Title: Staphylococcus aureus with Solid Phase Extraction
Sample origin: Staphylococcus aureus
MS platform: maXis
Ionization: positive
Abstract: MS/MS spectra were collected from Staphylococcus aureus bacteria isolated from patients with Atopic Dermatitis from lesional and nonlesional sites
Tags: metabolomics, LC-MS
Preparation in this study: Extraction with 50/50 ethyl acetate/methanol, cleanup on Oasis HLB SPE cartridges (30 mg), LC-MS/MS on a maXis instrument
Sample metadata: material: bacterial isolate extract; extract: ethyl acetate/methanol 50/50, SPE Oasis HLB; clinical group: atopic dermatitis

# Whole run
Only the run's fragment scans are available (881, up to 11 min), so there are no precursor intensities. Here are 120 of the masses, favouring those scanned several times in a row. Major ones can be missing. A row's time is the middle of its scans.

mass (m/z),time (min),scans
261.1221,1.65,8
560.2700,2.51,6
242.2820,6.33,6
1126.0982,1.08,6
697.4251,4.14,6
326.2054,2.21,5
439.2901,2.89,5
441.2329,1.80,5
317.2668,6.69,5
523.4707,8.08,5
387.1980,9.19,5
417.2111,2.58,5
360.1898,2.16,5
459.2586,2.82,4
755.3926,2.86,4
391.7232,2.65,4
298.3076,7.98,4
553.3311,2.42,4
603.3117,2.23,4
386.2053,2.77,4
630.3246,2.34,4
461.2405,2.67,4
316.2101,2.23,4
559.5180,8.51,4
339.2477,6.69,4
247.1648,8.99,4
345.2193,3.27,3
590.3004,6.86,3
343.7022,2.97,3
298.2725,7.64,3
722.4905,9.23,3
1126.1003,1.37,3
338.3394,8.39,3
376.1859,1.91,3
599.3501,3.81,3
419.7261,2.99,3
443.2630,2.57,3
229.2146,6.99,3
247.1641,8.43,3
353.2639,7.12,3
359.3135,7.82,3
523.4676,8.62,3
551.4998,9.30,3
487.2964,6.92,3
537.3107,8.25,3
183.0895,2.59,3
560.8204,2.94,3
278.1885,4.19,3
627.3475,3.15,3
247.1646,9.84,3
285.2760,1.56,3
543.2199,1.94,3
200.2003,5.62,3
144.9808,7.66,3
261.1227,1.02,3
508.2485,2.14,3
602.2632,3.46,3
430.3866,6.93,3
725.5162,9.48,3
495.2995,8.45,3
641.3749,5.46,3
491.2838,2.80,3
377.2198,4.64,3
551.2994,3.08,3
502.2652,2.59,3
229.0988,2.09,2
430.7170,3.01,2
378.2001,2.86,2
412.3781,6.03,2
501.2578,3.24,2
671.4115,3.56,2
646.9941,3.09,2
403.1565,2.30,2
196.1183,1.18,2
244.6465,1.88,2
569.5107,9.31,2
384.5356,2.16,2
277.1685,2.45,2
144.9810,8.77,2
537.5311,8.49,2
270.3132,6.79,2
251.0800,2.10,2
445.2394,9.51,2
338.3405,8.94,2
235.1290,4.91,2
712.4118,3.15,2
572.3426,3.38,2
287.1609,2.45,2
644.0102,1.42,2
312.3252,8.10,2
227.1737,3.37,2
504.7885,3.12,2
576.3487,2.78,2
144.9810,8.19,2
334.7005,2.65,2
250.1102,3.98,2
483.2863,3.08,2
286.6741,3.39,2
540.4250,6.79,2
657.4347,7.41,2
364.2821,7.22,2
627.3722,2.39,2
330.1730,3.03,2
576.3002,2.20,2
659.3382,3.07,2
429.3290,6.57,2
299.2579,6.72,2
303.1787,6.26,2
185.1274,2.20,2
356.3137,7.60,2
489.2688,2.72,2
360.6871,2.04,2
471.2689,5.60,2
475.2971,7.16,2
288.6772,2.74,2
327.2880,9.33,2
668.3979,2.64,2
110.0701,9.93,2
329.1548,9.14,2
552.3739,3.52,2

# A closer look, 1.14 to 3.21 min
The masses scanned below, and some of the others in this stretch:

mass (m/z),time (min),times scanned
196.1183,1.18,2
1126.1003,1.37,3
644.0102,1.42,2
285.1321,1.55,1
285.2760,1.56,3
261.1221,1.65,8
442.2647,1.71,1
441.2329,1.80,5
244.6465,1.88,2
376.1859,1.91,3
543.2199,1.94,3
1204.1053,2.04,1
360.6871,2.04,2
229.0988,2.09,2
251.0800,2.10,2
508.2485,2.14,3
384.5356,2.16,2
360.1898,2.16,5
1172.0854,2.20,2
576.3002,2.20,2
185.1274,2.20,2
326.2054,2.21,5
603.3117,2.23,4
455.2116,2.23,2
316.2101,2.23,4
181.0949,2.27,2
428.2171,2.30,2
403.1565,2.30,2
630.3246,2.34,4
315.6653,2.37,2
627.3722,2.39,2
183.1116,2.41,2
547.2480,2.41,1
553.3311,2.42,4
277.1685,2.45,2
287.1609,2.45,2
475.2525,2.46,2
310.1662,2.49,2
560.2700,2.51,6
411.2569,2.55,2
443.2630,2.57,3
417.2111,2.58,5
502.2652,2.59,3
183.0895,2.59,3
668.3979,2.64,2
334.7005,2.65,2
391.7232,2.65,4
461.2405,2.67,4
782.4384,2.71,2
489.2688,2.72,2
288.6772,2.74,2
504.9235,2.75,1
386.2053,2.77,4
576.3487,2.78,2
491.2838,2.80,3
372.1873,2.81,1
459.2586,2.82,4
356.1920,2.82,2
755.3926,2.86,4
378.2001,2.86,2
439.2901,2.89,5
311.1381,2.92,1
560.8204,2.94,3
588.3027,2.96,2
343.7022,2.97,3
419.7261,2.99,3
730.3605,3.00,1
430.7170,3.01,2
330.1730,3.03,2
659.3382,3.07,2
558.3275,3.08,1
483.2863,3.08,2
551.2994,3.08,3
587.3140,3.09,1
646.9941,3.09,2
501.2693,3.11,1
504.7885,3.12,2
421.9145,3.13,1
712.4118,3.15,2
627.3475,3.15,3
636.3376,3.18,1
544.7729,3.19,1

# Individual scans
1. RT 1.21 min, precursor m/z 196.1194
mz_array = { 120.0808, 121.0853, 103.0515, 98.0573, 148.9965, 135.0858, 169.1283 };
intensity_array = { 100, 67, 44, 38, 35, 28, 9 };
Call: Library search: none. No confident formula. Small ions: 121.0853 C5H13O3+, 120.0808 C8H10N+.

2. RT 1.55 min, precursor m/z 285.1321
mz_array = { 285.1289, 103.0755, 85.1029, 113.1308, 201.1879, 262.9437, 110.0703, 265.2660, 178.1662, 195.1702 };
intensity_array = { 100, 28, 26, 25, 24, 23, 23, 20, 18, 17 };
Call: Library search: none. No confident formula. Small ions: 113.1308 C8H17+.

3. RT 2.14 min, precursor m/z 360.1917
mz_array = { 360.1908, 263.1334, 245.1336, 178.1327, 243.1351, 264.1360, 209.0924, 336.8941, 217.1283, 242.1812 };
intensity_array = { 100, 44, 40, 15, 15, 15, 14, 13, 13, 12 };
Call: Ion formula probably C19H26N3O4+.

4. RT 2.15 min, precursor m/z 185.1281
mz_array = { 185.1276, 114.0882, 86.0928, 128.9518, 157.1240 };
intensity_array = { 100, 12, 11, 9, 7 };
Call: Ion formula probably C9H17N2O2+. A better scan would help confirm this.

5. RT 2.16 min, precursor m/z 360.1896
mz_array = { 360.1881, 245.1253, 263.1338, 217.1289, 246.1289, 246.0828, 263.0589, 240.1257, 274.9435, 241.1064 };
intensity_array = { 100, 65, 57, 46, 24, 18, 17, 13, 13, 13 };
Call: [M+H]+ of C19H25N3O4; a weak lead is Pro-Phe-Pro, O=C(NC(Cc1ccccc1)C(=O)N1CCCC1C(=O)O)C1CCCN1 or something close to it. A better scan would help confirm this.
Fragment ions:
m/z 245.1253 C14H17N2O2+
m/z 360.1881 C19H26N3O4+ (precursor)

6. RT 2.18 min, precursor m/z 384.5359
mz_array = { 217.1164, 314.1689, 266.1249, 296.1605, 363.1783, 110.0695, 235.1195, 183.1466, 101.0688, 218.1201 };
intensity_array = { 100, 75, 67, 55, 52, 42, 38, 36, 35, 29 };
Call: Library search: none. No confident formula. Small ions: 101.0688 C4H9N2O+.

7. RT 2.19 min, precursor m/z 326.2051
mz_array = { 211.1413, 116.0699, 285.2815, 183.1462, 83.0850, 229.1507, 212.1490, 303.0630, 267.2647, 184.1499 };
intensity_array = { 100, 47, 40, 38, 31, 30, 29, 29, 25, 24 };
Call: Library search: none. No confident formula. Small ions: 116.0699 C5H10NO2+, 83.0850 C6H11+.

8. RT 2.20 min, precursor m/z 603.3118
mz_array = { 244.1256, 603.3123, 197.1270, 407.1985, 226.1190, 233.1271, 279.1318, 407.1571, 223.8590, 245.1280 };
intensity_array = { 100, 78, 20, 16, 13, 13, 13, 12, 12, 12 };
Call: [M+H]+ of C29H42N6O8; probably CC(C)C(N)C(=O)N1CCCC1C(=O)NC(Cc1ccc(O)cc1)C(=O)N1CCCC1C(=O)NC(CCC(N)=O)C(=O)O or a near isomer. Class: Polypeptides.
Fragment ions:
m/z 197.1270 C10H17N2O2+
m/z 226.1190 C10H16N3O3+
m/z 233.1271 C13H17N2O2+
m/z 407.1571 C18H23N4O7+
m/z 603.3123 C29H43N6O8+ (precursor)

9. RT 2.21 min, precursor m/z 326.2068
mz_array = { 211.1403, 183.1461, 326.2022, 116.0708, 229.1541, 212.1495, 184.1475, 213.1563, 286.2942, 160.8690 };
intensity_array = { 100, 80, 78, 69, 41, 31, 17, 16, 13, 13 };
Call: Ion formula probably C16H28N3O4+. A better scan would help confirm this.

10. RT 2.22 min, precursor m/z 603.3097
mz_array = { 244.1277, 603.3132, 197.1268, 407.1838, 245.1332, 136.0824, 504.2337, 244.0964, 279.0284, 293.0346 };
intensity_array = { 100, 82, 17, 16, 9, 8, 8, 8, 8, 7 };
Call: [M+H]+ of C29H42N6O8; a weak lead is CC(C)C(N)C(=O)N1CCCC1C(=O)NC(Cc1ccc(O)cc1)C(=O)N1CCCC1C(=O)NC(CCC(N)=O)C(=O)O or something close to it. A better scan would help confirm this.
Fragment ions:
m/z 197.1268 C10H17N2O2+
m/z 244.0964 C14H14NO3+
m/z 244.1277 C10H18N3O4+
m/z 504.2337 C25H34N3O8+ loss of C4H9N3
m/z 603.3132 C29H43N6O8+ (precursor)

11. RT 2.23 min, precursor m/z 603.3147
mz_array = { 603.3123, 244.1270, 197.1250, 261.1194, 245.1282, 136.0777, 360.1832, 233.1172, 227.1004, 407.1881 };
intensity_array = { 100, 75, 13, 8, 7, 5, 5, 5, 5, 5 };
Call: [M+H]+ of C29H42N6O8; a weak lead is CC(C)C(N)C(=O)N1CCCC1C(=O)NC(Cc1ccc(O)cc1)C(=O)N1CCCC1C(=O)NC(CCC(N)=O)C(=O)O or something close to it.
Fragment ions:
m/z 197.1250 C5H17N4O4+
m/z 233.1172 C14H17O3+
m/z 603.3123 C29H43N6O8+ (precursor)

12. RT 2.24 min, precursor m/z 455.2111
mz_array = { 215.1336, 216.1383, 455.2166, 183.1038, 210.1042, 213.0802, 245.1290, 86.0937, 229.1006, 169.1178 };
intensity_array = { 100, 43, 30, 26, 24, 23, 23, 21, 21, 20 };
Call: Composition C20H31N4O8+; not identified further. A better scan would help confirm this.
Structure candidates for C20H32N4O9 [M+H-H2O]+, most likely first:
CC(C)C(NC(=O)C1CCCN1C(=O)C(CCC(=O)O)NC(=O)C(N)CCC(=O)O)C(=O)O (in silico) (17%)
other (83%)
Fragment ions:
m/z 213.0802 C4H13N4O6+
m/z 455.2166 C20H31N4O8+ (precursor)

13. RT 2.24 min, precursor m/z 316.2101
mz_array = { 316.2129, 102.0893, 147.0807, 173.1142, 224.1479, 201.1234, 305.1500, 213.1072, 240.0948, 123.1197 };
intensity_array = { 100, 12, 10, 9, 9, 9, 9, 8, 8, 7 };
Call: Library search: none. Ranked ion formulas (unconfirmed): C16H30NO5+ 0.09.

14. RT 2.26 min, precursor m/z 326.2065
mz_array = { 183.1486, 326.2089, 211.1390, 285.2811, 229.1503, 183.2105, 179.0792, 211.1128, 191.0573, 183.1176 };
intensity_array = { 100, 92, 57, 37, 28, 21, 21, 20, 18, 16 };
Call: Ion C16H28N3O4+, likely [M+H]+ of C16H27N3O4; structure open. A better scan would help confirm this.
Structure candidates for C16H27N3O4 [M+H]+, most likely first:
Pro-Leu-Pro, CC(C)CC(NC(=O)C1CCCN1)C(=O)N1CCCC1C(=O)O (19%)
Pro-Ile-Pro, CCC(C)C(NC(=O)C1CCCN1)C(=O)N1CCCC1C(=O)O (12%)
CC(C)C(NC(=O)C1CCN(C(=O)C2CCCN2)CC1)C(=O)O (3%)
other (66%)
Fragment ions:
m/z 179.0792 C9H11N2O2+
m/z 183.1176 C14H15+
m/z 183.1486 C10H19N2O+
m/z 183.2105 C13H27+
m/z 211.1128 C15H15O+
m/z 326.2089 C16H28N3O4+ (precursor)

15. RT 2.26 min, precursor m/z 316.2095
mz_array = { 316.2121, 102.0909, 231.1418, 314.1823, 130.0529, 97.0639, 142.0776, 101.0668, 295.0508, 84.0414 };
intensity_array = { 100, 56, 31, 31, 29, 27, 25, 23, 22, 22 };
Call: Ion formula probably C16H30NO5+. The call may need more than this one scan.

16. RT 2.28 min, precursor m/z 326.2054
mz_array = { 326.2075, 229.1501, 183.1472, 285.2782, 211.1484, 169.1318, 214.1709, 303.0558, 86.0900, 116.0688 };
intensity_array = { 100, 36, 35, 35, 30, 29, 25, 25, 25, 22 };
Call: Composition C16H28N3O4+; not identified further. A better scan would help confirm this. Much of the strong signal is not assigned to this ion.

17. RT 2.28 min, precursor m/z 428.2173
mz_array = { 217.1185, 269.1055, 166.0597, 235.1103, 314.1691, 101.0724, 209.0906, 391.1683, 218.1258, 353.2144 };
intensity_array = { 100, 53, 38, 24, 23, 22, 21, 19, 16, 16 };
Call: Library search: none. Ranked ion formulas (unconfirmed): C23H30N3O5+ 0.28. Small ions: 101.0724 C4H9N2O+.

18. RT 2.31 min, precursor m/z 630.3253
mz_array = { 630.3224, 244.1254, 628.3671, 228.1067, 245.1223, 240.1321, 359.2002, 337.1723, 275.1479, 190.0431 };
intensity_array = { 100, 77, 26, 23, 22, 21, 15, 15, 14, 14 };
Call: Ion C30H44N7O8+, likely [M+H]+ of C30H43N7O8; structure open. A better scan would help confirm this.
Structure candidates for C30H43N7O8 [M+H]+, most likely first:
NCCCCC(NC(=O)C1CCC(=O)N1)C(=O)NC(Cc1ccccc1)C(=O)N1CCCC1C(=O)NC(CCC(N)=O)C(=O)O (in silico) (21%)
other (79%)
Fragment ions:
m/z 244.1254 C5H18N5O6+
m/z 630.3224 C30H44N7O8+ (precursor)

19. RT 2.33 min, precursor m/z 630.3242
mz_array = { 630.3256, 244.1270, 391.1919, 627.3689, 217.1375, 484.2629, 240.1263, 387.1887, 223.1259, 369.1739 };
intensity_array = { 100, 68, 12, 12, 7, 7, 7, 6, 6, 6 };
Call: Ion C30H44N7O8+, likely [M+H]+ of C30H43N7O8; structure open. A better scan would help confirm this.
Structure candidates for C30H43N7O8 [M+H]+, most likely first:
NCCCCC(NC(=O)C1CCC(=O)N1)C(=O)NC(Cc1ccccc1)C(=O)N1CCCC1C(=O)NC(CCC(N)=O)C(=O)O (in silico) (21%)
other (79%)
Fragment ions:
m/z 217.1375 C7H17N6O2+
m/z 630.3256 C30H44N7O8+ (precursor)

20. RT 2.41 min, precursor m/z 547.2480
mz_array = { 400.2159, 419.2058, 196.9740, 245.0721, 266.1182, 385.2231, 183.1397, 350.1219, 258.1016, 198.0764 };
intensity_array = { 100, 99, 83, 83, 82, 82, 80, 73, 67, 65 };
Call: Ion C23H36N6NaO8+, likely [M+Na]+ of C23H36N6O8; structure open. This ion alone may not settle the call.
Fragment ions:
m/z 266.1182 C17H16NO2+

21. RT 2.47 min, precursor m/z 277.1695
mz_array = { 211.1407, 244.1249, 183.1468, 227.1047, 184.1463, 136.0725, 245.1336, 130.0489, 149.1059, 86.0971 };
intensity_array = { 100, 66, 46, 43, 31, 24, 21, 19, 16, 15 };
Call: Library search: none. No confident formula. Small ions: 86.0971 C5H12N+.

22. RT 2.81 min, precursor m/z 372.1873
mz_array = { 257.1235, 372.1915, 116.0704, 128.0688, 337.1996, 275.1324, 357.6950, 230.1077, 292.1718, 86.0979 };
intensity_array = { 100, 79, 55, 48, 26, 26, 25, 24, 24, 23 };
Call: Ion C20H26N3O4+, likely [M+H]+ of C20H25N3O4; structure open. A better scan would help confirm this.
Fragment ions:
m/z 86.0979 C5H12N+
m/z 116.0704 C5H10NO2+
m/z 128.0688 C6H10NO2+
m/z 372.1915 C20H26N3O4+ (precursor)

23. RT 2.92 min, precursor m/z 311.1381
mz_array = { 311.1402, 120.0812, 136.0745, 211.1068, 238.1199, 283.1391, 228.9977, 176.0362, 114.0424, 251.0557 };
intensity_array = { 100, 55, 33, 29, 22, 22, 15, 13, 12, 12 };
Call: Ion C18H19N2O3+, likely [M+H]+ of C18H18N2O3; structure open.
Fragment ions:
m/z 120.0812 C8H10N+
m/z 136.0745 C8H10NO+
m/z 211.1068 C10H15N2O3+
m/z 238.1199 C16H16NO+ loss of C2H3NO2
m/z 311.1402 C18H19N2O3+ (precursor)

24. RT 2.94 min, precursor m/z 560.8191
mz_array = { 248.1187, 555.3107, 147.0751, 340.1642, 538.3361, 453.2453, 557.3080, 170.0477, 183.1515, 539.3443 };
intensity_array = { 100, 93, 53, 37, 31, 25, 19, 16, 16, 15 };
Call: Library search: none. No confident formula.

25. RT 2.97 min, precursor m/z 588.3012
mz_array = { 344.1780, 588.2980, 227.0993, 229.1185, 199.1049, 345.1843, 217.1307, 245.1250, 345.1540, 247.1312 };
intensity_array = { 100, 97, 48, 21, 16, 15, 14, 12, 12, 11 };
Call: Ion C29H42N5O8+, likely [M+H]+ of C29H41N5O8; structure open. A better scan would help confirm this.
Fragment ions:
m/z 229.1185 C10H17N2O4+
m/z 247.1312 C15H19O3+
m/z 588.2980 C29H42N5O8+ (precursor)

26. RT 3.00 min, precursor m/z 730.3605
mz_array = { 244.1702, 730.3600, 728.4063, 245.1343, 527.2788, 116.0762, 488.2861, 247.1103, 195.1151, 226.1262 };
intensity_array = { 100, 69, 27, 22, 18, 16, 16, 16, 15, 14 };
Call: Ion C35H52N7O8S+, likely [M+H]+ of C35H51N7O8S; structure open. A better scan would help confirm this.
Structure candidates for C35H51N7O8S [M+H]+, most likely first:
CSCCC(NC(=O)C1CCC(=O)N1)C(=O)N1CCCC1C(=O)NC(Cc1ccccc1)C(=O)N1CCCC1C(=O)NC(CCCCN)C(=O)O (in silico) (18%)
other (82%)
Fragment ions:
m/z 527.2788 C27H39N6O3S+
m/z 730.3600 C35H52N7O8S+ (precursor)

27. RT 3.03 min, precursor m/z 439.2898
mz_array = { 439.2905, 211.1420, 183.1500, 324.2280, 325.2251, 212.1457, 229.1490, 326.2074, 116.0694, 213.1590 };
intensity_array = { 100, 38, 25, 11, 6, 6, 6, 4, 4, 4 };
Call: Ion C22H39N4O5+, likely [M+H]+ of C22H38N4O5; structure open. A better scan would help confirm this.
Structure candidates for C22H38N4O5 [M+H]+, most likely first:
CCC(C)C(N)C(=O)N1CCCC1C(=O)NC(CC(C)C)C(=O)N1CCCC1C(=O)O (in silico) (6%)
CC(C)CC(N)C(=O)N1CCCC1C(=O)NC(CC(C)C)C(=O)N1CCCC1C(=O)O (in silico) (6%)
CCC(C)C(NC(=O)C1CCCN1C(=O)C(N)CC(C)C)C(=O)N1CCCC1C(=O)O (in silico) (4%)
other (84%)
Fragment ions:
m/z 116.0694 C5H10NO2+
m/z 183.1500 C10H19N2O+
m/z 211.1420 C11H19N2O2+
m/z 213.1590 C11H21N2O2+
m/z 324.2280 C17H30N3O3+
m/z 439.2905 C22H39N4O5+ (precursor)

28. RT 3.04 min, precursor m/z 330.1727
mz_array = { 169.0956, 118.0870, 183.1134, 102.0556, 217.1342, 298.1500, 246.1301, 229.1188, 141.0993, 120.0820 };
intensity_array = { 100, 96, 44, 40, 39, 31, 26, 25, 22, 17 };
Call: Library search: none. No confident formula. Small ions: 118.0870 C5H12NO2+, 102.0556 C4H8NO2+.

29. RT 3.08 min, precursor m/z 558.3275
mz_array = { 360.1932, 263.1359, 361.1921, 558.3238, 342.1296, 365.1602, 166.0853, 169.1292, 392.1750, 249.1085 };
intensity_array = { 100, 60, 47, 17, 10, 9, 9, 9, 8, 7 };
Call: [M+H]+ of C29H43N5O6; a weak lead is CC(C)C(N)C(=O)NC(C(=O)N1CCCC1C(=O)N1CCCC1C(=O)NC(Cc1ccccc1)C(=O)O)C(C)C or something close to it. A better scan would help confirm this.
Fragment ions:
m/z 166.0853 C9H12NO2+
m/z 342.1296 C19H20NO5+
m/z 360.1932 C19H26N3O4+
m/z 558.3238 C29H44N5O6+ (precursor)

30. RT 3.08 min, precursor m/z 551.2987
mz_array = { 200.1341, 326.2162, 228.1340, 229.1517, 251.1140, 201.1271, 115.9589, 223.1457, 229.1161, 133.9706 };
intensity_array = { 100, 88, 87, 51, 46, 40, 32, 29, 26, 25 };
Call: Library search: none. No confident formula.

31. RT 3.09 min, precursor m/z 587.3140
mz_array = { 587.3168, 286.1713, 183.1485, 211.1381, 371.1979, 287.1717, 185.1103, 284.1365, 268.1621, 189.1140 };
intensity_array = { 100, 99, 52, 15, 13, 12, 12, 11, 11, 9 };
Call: Ion C29H43N6O7+, likely [M+H]+ of C29H42N6O7; structure open. A better scan would help confirm this.
Structure candidates for C29H42N6O7 [M+H]+, most likely first:
CC(C)CC(NC(=O)C1CCCN1C(=O)C(Cc1ccccc1)NC(=O)C1CCCN1C(=O)CN)C(=O)NCC(=O)O (in silico) (8%)
CCC(C)C(NC(=O)C1CCCN1C(=O)C(Cc1ccccc1)NC(=O)C1CCCN1C(=O)CN)C(=O)NCC(=O)O (in silico) (4%)
other (88%)
Fragment ions:
m/z 183.1485 C10H19N2O+
m/z 189.1140 C10H13N4+
m/z 211.1381 C6H19N4O4+
m/z 286.1713 C8H24N5O6+
m/z 587.3168 C29H43N6O7+ (precursor)

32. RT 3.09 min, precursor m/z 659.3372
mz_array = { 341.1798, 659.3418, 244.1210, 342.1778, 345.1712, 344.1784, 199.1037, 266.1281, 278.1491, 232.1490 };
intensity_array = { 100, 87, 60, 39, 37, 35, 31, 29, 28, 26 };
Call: Ion C32H47N6O9+, likely [M+H]+ of C32H46N6O9; structure open. A better scan would help confirm this.
Structure candidates for C32H46N6O9 [M+H]+, most likely first:
CC(N)C(=O)N1CCCC1C(=O)NC(Cc1ccccc1)C(=O)N1CCCC1C(=O)NC(CCC(=O)O)C(=O)NC(C(=O)O)C(C)C (in silico) (21%)
other (79%)
Fragment ions:
m/z 199.1037 C4H15N4O5+
m/z 244.1210 C12H14N5O+
m/z 266.1281 C16H16N3O+
m/z 278.1491 C14H20N3O3+
m/z 659.3418 C32H47N6O9+ (precursor)

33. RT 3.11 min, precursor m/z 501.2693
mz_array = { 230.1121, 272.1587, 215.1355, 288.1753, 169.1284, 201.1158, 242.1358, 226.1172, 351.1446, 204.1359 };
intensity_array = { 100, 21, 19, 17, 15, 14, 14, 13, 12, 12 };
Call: Ion formula probably C27H33N8O2+. A better scan would help confirm this.
Structure candidates for C27H32N8O2 [M+H]+, most likely first:
CCc1nc(N)nc(N)c1-c1ccc(OCCCOc2ccc(-c3c(N)nc(N)nc3CC)cc2)cc1 (20%)
other (80%)
Fragment ions:
m/z 230.1121 C10H12N7+
m/z 242.1358 C8H16N7O2+
m/z 272.1587 C13H18N7+
m/z 288.1753 C21H22N+

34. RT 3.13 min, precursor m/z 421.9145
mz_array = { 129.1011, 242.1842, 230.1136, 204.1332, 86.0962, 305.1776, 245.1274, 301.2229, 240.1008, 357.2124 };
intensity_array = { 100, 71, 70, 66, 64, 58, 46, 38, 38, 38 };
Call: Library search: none. No confident formula. Small ions: 86.0962 C5H12N+.

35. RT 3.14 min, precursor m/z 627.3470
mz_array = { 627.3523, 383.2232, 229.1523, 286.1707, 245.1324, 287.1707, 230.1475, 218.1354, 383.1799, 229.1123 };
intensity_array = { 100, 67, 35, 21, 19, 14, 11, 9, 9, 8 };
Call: Ion C32H47N6O7+, likely [M+H]+ of C32H46N6O7; structure open.
Structure candidates for C32H46N6O7 [M+H]+, most likely first:
Isoleucine, L-prolyl-phenylalanyl-prolylglycyl-prolyl-, CCC(C)C(NC(=O)C1CCCN1C(=O)CNC(=O)C1CCCN1C(=O)C(Cc1ccccc1)NC(=O)C1CCCN1)C(=O)O (44%)
other (56%)
Fragment ions:
m/z 229.1123 C5H17N4O6+
m/z 286.1707 C8H24N5O6+
m/z 287.1707 C12H23N4O4+
m/z 627.3523 C32H47N6O7+ (precursor)

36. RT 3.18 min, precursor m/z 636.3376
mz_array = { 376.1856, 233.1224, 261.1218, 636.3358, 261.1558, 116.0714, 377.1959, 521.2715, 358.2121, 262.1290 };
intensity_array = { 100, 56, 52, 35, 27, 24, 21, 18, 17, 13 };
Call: Ion C34H46N5O7+, likely [M+H]+ of C34H45N5O7; structure open. A better scan would help confirm this.
Structure candidates for C34H45N5O7 [M+H]+, most likely first:
CC(C)CC(NC(=O)C(N)Cc1ccccc1)C(=O)N1CCCC1C(=O)NC(Cc1ccc(O)cc1)C(=O)N1CCCC1C(=O)O (in silico) (5%)
CCC(C)C(NC(=O)C(N)Cc1ccccc1)C(=O)N1CCCC1C(=O)NC(Cc1ccc(O)cc1)C(=O)N1CCCC1C(=O)O (in silico) (5%)
other (90%)
Fragment ions:
m/z 116.0714 C5H10NO2+
m/z 233.1224 C8H17N4O4+
m/z 261.1218 C14H17N2O3+
m/z 521.2715 C29H37N4O5+
m/z 636.3358 C34H46N5O7+ (precursor)

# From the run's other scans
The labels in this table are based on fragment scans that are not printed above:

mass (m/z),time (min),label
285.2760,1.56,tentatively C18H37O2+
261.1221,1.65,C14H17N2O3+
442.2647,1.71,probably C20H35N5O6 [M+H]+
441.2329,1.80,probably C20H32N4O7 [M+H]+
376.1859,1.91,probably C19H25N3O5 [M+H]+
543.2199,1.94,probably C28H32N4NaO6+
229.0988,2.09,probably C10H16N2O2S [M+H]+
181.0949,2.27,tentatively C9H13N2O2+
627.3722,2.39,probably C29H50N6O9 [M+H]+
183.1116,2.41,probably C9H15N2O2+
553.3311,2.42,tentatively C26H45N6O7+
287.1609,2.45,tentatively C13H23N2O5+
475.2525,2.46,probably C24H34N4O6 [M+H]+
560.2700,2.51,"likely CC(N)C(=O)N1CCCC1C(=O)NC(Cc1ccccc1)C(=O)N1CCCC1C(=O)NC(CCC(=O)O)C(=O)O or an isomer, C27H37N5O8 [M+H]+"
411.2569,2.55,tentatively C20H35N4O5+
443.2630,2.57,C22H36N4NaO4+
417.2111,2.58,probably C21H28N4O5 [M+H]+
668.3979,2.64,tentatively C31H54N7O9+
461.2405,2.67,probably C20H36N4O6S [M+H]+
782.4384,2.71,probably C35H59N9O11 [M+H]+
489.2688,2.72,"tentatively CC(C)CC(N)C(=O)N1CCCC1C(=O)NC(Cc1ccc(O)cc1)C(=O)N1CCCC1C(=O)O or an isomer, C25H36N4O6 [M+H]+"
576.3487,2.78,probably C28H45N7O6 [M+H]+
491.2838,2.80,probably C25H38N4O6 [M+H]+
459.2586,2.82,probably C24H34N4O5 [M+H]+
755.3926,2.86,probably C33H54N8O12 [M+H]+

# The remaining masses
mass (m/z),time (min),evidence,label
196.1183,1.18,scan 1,no label
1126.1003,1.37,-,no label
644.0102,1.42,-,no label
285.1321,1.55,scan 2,no label
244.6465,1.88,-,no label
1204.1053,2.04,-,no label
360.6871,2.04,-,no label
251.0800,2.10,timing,probably [M+Na]+ of the molecule that gives 229.0988 (C10H16N2O2S)
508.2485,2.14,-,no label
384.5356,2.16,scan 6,no label
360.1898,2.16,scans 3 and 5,"tentatively Pro-Phe-Pro or an isomer, C19H25N3O4 [M+H]+"
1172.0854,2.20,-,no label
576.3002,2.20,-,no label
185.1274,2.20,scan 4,tentatively C9H17N2O2+
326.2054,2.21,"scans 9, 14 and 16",probably C16H27N3O4 [M+H]+
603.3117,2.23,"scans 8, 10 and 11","likely CC(C)C(N)C(=O)N1CCCC1C(=O)NC(Cc1ccc(O)cc1)C(=O)N1CCCC1C(=O)NC(CCC(N)=O)C(=O)O or an isomer, C29H42N6O8 [M+H]+"
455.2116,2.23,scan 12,probably C20H31N4O8+
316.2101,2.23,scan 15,tentatively C16H30NO5+
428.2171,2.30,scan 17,no label
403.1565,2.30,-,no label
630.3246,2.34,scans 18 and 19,probably C30H43N7O8 [M+H]+
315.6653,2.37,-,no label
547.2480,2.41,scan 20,probably C23H36N6O8 [M+Na]+
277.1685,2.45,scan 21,no label
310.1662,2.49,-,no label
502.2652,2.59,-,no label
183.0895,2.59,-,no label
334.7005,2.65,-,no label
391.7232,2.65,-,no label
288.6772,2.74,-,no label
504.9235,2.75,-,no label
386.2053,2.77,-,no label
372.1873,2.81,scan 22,probably C20H25N3O4 [M+H]+
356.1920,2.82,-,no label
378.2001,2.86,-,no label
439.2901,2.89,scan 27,probably C22H38N4O5 [M+H]+
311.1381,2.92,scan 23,probably C18H18N2O3 [M+H]+
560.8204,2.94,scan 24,no label
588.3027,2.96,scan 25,probably C29H41N5O8 [M+H]+
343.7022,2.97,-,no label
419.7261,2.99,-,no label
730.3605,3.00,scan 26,probably C35H51N7O8S [M+H]+
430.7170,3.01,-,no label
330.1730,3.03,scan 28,no label
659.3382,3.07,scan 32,probably C32H46N6O9 [M+H]+
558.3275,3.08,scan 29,"tentatively CC(C)C(N)C(=O)NC(C(=O)N1CCCC1C(=O)N1CCCC1C(=O)NC(Cc1ccccc1)C(=O)O)C(C)C or an isomer, C29H43N5O6 [M+H]+"
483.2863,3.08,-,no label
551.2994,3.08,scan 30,no label
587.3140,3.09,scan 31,probably C29H42N6O7 [M+H]+
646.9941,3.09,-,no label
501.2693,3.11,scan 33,tentatively C27H33N8O2+
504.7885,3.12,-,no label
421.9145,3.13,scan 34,no label
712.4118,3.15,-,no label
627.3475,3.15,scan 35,probably C32H46N6O7 [M+H]+
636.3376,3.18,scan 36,probably C34H45N5O7 [M+H]+
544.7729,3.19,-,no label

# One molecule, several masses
- At 2.09 min, 2 masses probably come from one molecule, C10H16N2O2S: 229.0988 [M+H]+ and 251.0800 [M+Na]+.